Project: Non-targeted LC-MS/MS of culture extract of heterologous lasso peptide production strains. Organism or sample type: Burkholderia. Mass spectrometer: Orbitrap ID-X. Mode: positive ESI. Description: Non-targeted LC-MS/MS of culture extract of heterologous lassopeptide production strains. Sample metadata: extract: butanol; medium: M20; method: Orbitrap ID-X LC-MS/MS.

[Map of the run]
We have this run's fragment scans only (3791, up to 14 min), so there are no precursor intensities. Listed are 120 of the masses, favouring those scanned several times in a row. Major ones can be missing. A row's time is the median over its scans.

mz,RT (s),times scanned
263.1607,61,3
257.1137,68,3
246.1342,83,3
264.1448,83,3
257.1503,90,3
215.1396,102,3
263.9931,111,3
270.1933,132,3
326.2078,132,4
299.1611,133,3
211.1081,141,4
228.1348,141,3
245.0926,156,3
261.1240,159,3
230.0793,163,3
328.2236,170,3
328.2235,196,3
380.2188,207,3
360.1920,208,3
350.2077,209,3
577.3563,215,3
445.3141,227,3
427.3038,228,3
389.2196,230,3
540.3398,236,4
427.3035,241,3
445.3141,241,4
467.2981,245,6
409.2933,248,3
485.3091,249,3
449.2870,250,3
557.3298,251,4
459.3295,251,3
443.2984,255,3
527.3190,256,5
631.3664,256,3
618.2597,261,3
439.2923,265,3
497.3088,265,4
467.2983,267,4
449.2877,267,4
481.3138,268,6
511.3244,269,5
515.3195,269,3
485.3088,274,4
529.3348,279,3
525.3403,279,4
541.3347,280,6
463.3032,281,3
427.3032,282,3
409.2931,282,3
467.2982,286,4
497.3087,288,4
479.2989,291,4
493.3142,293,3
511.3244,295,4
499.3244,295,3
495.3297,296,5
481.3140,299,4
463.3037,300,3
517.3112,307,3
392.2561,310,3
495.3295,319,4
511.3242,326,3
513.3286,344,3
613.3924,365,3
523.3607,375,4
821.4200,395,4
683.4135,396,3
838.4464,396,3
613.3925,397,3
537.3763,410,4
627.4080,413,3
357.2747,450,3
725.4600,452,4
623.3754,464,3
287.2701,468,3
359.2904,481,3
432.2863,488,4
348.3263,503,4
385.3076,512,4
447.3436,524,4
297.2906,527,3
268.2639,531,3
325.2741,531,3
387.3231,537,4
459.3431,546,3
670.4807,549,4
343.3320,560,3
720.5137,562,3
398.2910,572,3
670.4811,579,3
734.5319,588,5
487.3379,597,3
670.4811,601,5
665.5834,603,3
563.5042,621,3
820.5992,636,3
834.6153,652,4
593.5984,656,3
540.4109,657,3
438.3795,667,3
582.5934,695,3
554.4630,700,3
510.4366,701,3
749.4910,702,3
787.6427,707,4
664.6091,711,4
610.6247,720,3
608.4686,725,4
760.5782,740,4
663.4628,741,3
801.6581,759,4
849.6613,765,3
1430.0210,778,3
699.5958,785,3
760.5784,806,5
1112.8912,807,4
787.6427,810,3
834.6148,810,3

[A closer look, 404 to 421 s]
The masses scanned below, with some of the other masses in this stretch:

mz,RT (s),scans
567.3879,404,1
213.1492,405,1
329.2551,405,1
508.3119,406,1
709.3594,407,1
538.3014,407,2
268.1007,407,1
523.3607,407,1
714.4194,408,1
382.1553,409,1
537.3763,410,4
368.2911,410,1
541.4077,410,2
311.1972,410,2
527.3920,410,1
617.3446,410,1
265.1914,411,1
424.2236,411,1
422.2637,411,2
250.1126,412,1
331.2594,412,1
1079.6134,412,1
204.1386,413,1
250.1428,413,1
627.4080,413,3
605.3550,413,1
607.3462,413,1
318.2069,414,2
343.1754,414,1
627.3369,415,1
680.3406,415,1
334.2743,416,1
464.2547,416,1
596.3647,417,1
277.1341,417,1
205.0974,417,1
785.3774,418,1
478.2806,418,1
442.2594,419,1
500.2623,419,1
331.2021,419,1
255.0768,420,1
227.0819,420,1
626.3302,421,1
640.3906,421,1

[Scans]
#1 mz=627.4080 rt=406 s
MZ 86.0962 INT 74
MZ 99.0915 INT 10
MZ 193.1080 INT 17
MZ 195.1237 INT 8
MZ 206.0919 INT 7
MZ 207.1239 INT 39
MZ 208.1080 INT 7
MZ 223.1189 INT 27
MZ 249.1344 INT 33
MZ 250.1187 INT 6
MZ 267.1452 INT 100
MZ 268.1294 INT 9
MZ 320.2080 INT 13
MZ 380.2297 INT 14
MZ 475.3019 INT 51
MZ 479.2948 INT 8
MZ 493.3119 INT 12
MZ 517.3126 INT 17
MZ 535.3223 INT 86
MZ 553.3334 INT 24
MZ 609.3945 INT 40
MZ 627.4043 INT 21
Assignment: Precursor loses H2O to 609.3945. Fragments with one fitting formula: 99.0915 C5H11N2+, 86.0962 C5H12N+. Possible markers: 86.0962 (leucine or isoleucine immonium).

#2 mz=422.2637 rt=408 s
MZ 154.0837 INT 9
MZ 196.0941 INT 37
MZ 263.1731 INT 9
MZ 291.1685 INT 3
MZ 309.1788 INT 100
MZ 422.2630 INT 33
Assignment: C20H37N3NaO5+; most likely C20H37N3O5 as [M+Na]+. No structure assigned. Estimated probability 0.97.
Assigned peaks: 154.0837 = C6H13NNaO2+; 196.0941 = C8H15NNaO3+; 263.1731 = C13H24N2NaO2+; 309.1788 = C14H26N2NaO4+; 422.2630 = C20H37N3NaO5+ (precursor)

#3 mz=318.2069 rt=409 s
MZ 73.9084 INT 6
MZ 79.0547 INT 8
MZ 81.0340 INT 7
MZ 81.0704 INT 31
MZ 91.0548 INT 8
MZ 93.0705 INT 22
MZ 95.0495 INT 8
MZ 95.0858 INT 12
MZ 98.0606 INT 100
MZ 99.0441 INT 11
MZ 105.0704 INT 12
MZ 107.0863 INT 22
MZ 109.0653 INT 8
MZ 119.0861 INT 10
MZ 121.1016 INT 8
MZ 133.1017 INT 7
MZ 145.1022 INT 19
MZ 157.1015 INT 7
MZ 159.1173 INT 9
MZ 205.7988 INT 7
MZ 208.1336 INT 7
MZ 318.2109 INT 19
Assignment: Ion formula C19H28NO3+; adduct and structure open. Estimated probability 0.99.
Assigned peaks: 79.0547 = C6H7+; 81.0340 = C5H5O+; 81.0704 = C6H9+; 91.0548 = C7H7+; 93.0705 = C7H9+; 95.0495 = C6H7O+; 95.0858 = C7H11+; 98.0606 = C5H8NO+; 99.0441 = C5H7O2+; 105.0704 = C8H9+; 107.0863 = C8H11+; 109.0653 = C7H9O+; 119.0861 = C9H11+; 121.1016 = C9H13+; 133.1017 = C10H13+; 157.1015 = C12H13+; 159.1173 = C12H15+; 208.1336 = C12H18NO2+

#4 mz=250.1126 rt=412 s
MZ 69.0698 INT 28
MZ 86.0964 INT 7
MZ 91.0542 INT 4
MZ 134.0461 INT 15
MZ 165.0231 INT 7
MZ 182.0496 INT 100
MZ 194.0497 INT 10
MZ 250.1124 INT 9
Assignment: Ion formula C11H16N5S+; adduct and structure open. Estimated probability 1.00.
Assigned peaks: 69.0698 = C5H9+; 86.0964 = C5H12N+; 91.0542 = C7H7+; 134.0461 = C5H4N5+; 165.0231 = C6H5N4S+; 182.0496 = C6H8N5S+; 194.0497 = C7H8N5S+; 250.1124 = C11H16N5S+ (precursor)

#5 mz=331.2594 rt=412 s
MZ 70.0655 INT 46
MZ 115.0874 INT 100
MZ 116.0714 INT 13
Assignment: [M+H]+ of C17H34N2O4; a weak lead is 3-hydroxylauroyl ornithine, CCCCCCCCCC(O)CC(=O)NC(CCCN)C(=O)O or something close to it. Estimated probability 0.60. Likely class: Carboxylic acids and derivatives.
Assigned peaks: 70.0655 = C4H8N+; 115.0874 = C5H11N2O+; 116.0714 = C5H10NO2+

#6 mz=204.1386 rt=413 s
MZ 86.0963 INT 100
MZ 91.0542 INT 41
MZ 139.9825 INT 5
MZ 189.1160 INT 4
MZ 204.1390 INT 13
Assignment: C13H18NO+; most likely C13H17NO as [M+H]+. No structure assigned. Estimated probability 0.94.
Assigned peaks: 86.0963 = C5H12N+; 91.0542 = C7H7+; 204.1390 = C13H18NO+ (precursor)
Chance of each structure for C13H17NO [M+H]+: 30% 2-phenyl-1-piperidin-1-ylethanone, O=C(Cc1ccccc1)N1CCCCC1; 8% 1-(3-ethylazetidin-1-yl)-2-phenylethanone, CCC1CN(C(=O)Cc2ccccc2)C1; 62% not listed

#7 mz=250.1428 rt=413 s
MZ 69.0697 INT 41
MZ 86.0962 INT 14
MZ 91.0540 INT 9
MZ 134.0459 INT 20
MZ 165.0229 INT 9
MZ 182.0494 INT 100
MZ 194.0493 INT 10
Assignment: Best ion formula, uncertain: C14H20NO3+. This scan alone may not settle the call. Some main peaks are unassigned, so the spectrum may be mixed.

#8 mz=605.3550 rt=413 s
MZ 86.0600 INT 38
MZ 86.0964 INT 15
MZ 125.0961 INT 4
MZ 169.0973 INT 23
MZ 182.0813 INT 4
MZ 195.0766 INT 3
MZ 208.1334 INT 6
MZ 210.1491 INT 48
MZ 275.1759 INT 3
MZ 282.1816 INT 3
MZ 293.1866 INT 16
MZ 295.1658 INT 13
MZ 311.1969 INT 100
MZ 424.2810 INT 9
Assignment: Best ion formula, uncertain: C31H49N4O8+. Estimated probability 0.53.
Assigned peaks: 86.0600 = C4H8NO+; 86.0964 = C5H12N+; 125.0961 = C8H13O+; 169.0973 = C8H13N2O2+; 182.0813 = C9H12NO3+; 208.1334 = C12H18NO2+; 210.1491 = C12H20NO2+; 293.1866 = C16H25N2O3+; 295.1658 = C15H23N2O4+; 311.1969 = C16H27N2O4+; 424.2810 = C22H38N3O5+

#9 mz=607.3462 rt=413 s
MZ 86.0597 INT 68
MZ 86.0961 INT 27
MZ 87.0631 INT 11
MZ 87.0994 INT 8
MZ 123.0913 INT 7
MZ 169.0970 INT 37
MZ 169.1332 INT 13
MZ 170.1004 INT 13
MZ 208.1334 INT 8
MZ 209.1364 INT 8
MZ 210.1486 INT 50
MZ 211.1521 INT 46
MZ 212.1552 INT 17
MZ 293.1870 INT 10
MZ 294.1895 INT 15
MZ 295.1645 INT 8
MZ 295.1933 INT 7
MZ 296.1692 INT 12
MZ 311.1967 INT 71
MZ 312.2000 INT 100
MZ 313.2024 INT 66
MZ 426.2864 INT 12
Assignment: Fragments with one fitting formula: 169.0970 C8H13N2O2+, 123.0913 C7H11N2+, 86.0961 C5H12N+, 86.0597 C4H8NO+. Possible markers: 86.0961 (leucine or isoleucine immonium).

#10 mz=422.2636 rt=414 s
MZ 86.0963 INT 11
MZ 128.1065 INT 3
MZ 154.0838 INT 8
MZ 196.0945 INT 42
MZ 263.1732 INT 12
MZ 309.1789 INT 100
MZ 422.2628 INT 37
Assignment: C20H37N3NaO5+; most likely C20H37N3O5 as [M+Na]+. No structure assigned. Estimated probability 0.97.
Assigned peaks: 86.0963 = C5H12N+; 154.0838 = C6H13NNaO2+; 196.0945 = C8H15NNaO3+; 263.1732 = C13H24N2NaO2+; 309.1789 = C14H26N2NaO4+; 422.2628 = C20H37N3NaO5+ (precursor)

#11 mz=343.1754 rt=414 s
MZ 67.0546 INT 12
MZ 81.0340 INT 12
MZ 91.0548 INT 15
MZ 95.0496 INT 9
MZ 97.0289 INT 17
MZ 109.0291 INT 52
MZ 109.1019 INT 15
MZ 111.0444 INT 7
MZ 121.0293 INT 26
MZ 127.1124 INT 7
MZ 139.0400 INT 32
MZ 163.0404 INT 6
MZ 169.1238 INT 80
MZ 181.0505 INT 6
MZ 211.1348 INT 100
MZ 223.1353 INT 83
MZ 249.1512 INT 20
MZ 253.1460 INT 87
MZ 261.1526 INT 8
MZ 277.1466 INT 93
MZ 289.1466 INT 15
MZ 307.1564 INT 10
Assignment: Fragments with one fitting formula: 127.1124 C8H15O+, 111.0444 C6H7O2+, 109.0291 C6H5O2+, 97.0289 C5H5O2+, 95.0496 C6H7O+, 91.0548 C7H7+, 81.0340 C5H5O+, 67.0546 C5H7+. Possible markers: 91.0548 (benzyl or tropylium).

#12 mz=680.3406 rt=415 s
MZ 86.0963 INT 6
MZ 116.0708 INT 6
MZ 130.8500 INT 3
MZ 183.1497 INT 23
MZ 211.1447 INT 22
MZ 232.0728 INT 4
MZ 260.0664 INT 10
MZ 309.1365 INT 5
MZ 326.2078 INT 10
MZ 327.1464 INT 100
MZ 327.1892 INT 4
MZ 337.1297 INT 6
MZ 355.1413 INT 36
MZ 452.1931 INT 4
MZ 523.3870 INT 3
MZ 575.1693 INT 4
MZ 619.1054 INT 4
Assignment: Best ion formula, uncertain: C34H46N7O8+. Estimated probability 0.58.
Assigned peaks: 86.0963 = C5H12N+; 116.0708 = C5H10NO2+; 183.1497 = C10H19N2O+; 211.1447 = C11H19N2O2+; 260.0664 = C12H10N3O4+

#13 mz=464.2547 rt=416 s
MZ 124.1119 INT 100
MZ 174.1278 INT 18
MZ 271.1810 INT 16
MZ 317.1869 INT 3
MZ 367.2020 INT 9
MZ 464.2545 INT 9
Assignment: C27H34N3O4+; most likely C27H33N3O4 as [M+H]+. No structure assigned. Estimated probability 0.73. Likely class: Carboxylic acids and derivatives.
Assigned peaks: 124.1119 = C8H14N+; 174.1278 = C12H16N+; 271.1810 = C17H23N2O+; 367.2020 = C22H27N2O3+; 464.2545 = C27H34N3O4+ (precursor)

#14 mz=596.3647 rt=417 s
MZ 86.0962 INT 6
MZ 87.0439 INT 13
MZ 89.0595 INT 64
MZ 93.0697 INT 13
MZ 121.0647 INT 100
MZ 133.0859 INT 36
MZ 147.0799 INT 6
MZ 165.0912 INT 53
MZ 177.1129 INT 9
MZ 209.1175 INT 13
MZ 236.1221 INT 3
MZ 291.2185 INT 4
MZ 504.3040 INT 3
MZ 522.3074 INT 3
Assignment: [M+NH4]+ of C28H50O12, probably OCCOCCOCCOCCOCCOCCOCCOCCOCCOCCOCCOc1ccccc1. Estimated probability 0.76. Likely class: Phenol ethers.
Assigned peaks: 87.0439 = C4H7O2+; 89.0595 = C4H9O2+ (*CCOCCO); 93.0697 = C7H9+; 121.0647 = C8H9O+ (*CCOc1ccccc1); 133.0859 = C6H13O3+ (*CCOCCOCCO); 147.0799 = C10H11O+; 165.0912 = C10H13O2+ (*CCOCCOc1ccccc1); 177.1129 = C8H17O4+ (*CCOCCOCCOCCO); 209.1175 = C12H17O3+ (*CCOCCOCCOc1ccccc1)
Chance of each structure for C28H50O12 [M+NH4]+: 76% OCCOCCOCCOCCOCCOCCOCCOCCOCCOCCOCCOc1ccccc1; 24% not listed

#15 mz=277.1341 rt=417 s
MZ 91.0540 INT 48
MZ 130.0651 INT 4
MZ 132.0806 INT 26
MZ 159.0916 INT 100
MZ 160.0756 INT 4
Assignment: Ion formula C18H17N2O+; adduct and structure open. Estimated probability 0.99.
Assigned peaks: 91.0540 = C7H7+; 132.0806 = C9H10N+; 159.0916 = C10H11N2+

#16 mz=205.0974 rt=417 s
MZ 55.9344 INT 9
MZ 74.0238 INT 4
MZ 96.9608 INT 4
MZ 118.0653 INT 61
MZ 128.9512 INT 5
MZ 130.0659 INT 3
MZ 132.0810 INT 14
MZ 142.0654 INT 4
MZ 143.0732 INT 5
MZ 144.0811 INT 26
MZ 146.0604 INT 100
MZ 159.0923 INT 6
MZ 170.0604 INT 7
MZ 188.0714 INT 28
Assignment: C11H13N2O2+; most likely C11H12N2O2 as [M+H]+. No structure assigned. Estimated probability 0.96. Likely class: Indoles and derivatives.
Assigned peaks: 118.0653 = C8H8N+; 132.0810 = C9H10N+; 144.0811 = C10H10N+; 146.0604 = C9H8NO+; 159.0923 = C10H11N2+; 170.0604 = C11H8NO+; 188.0714 = C11H10NO2+

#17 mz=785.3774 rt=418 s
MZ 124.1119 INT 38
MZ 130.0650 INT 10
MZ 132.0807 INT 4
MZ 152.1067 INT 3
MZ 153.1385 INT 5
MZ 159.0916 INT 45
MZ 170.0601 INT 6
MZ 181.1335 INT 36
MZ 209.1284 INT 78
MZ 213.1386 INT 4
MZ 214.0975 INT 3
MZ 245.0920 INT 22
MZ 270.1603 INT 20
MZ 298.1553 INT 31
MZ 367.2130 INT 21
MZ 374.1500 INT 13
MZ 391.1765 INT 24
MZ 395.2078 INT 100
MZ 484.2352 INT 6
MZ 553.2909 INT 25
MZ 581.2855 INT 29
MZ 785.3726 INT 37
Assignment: Fragments with one fitting formula: 159.0916 C10H11N2+, 130.0650 C9H8N+, 124.1119 C8H14N+. Possible markers: 159.0916 (tryptophan immonium).

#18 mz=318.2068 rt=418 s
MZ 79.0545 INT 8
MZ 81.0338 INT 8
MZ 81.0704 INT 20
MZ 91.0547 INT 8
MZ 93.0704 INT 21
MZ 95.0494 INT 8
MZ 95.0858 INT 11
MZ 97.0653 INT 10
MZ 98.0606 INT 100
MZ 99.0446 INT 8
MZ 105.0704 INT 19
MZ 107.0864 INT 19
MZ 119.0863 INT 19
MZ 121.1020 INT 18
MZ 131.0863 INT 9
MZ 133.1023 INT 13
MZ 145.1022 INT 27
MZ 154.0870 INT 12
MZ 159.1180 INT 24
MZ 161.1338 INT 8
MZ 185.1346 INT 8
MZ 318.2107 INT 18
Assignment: Ion formula C19H28NO3+; adduct and structure open. Estimated probability 0.99.
Assigned peaks: 79.0545 = C6H7+; 81.0338 = C5H5O+; 81.0704 = C6H9+; 91.0547 = C7H7+; 93.0704 = C7H9+; 95.0494 = C6H7O+; 95.0858 = C7H11+; 97.0653 = C6H9O+; 98.0606 = C5H8NO+; 99.0446 = C5H7O2+; 105.0704 = C8H9+; 107.0864 = C8H11+; 119.0863 = C9H11+; 121.1020 = C9H13+; 131.0863 = C10H11+; 154.0870 = C8H12NO2+

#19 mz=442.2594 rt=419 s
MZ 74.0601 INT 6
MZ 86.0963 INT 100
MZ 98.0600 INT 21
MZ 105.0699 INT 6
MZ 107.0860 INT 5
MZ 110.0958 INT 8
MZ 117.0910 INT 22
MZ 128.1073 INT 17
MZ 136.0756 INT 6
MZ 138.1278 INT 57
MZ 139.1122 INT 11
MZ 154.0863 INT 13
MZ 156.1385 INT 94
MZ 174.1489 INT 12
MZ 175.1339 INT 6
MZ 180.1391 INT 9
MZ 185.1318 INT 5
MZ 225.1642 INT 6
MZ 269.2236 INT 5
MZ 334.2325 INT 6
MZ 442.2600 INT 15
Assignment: Best ion formula, uncertain: C26H36NO5+. Estimated probability 0.72.
Assigned peaks: 74.0601 = C3H8NO+; 86.0963 = C5H12N+; 98.0600 = C5H8NO+; 105.0699 = C8H9+; 107.0860 = C8H11+; 110.0958 = C7H12N+; 117.0910 = C6H13O2+; 128.1073 = C7H14NO+; 136.0756 = C8H10NO+; 138.1278 = C9H16N+; 139.1122 = C9H15O+; 154.0863 = C8H12NO2+; 156.1385 = C9H18NO+; 174.1489 = C9H20NO2+; 180.1391 = C11H18NO+; 185.1318 = C14H17+; 225.1642 = C17H21+; 442.2600 = C26H36NO5+ (precursor)

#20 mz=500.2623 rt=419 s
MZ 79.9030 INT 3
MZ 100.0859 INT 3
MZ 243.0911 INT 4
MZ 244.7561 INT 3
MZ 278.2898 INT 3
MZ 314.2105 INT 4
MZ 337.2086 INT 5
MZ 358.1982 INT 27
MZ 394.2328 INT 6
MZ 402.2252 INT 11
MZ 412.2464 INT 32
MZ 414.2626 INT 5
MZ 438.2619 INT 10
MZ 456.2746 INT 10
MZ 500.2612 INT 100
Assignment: C26H39NNaO7+; most likely C26H39NO7 as [M+Na]+. No structure assigned. Estimated probability 0.86.
Assigned peaks: 358.1982 = C19H29NNaO4+; 402.2252 = C21H33NNaO5+; 412.2464 = C23H35NNaO4+; 414.2626 = C23H37NNaO4+; 438.2619 = C25H37NNaO4+; 500.2612 = C26H39NNaO7+ (precursor)

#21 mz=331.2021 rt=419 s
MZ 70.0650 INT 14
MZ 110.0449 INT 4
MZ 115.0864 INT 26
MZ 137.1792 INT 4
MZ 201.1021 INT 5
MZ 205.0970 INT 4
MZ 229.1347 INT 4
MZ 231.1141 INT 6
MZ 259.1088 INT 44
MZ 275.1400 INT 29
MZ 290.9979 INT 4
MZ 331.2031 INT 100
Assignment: Best ion formula, uncertain: C19H27N2O3+. Estimated probability 0.51.
Assigned peaks: 70.0650 = C4H8N+; 115.0864 = C5H11N2O+; 201.1021 = C12H13N2O+; 205.0970 = C11H13N2O2+; 259.1088 = C14H15N2O3+; 275.1400 = C15H19N2O3+; 331.2031 = C19H27N2O3+ (precursor)

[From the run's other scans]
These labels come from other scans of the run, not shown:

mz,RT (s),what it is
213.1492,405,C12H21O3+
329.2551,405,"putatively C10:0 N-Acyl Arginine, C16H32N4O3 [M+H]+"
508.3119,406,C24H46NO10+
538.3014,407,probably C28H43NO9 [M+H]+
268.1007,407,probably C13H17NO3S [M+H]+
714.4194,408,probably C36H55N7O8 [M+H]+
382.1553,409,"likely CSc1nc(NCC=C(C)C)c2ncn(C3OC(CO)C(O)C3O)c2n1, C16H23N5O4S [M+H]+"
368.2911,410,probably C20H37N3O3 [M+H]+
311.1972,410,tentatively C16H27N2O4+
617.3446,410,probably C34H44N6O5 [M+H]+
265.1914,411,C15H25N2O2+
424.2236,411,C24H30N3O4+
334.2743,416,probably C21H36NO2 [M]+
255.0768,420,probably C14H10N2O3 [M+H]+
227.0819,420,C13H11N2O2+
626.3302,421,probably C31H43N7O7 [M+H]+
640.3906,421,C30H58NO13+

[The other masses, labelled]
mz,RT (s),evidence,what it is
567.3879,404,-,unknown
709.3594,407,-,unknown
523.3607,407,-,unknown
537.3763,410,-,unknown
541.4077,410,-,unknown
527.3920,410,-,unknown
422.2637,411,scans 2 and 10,probably C20H37N3O5 [M+Na]+
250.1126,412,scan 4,C11H16N5S+
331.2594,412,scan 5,"tentatively 3-hydroxylauroyl ornithine or an isomer, C17H34N2O4 [M+H]+"
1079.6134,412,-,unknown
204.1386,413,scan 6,probably C13H17NO [M+H]+
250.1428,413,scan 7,tentatively C14H20NO3+ (the spectrum may be mixed)
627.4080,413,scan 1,unknown
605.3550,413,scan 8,tentatively C31H49N4O8+
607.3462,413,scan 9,unknown
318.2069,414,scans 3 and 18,C19H28NO3+
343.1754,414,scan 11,unknown
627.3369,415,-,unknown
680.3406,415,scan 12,tentatively C34H46N7O8+
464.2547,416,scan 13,probably C27H33N3O4 [M+H]+
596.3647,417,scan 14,"likely OCCOCCOCCOCCOCCOCCOCCOCCOCCOCCOCCOc1ccccc1, C28H50O12 [M+NH4]+, usually a lab contaminant"
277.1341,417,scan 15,C18H17N2O+
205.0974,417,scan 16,probably C11H12N2O2 [M+H]+
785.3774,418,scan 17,unknown
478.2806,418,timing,probably [M+H]+ of the molecule that gives 500.2623 (C26H39NO7)
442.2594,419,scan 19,tentatively C26H36NO5+
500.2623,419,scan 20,probably C26H39NO7 [M+Na]+
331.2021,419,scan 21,tentatively C19H27N2O3+

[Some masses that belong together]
- At 419 s, 2 masses probably come from one molecule, C26H39NO7: 500.2623 [M+Na]+ and 478.2806 [M+H]+.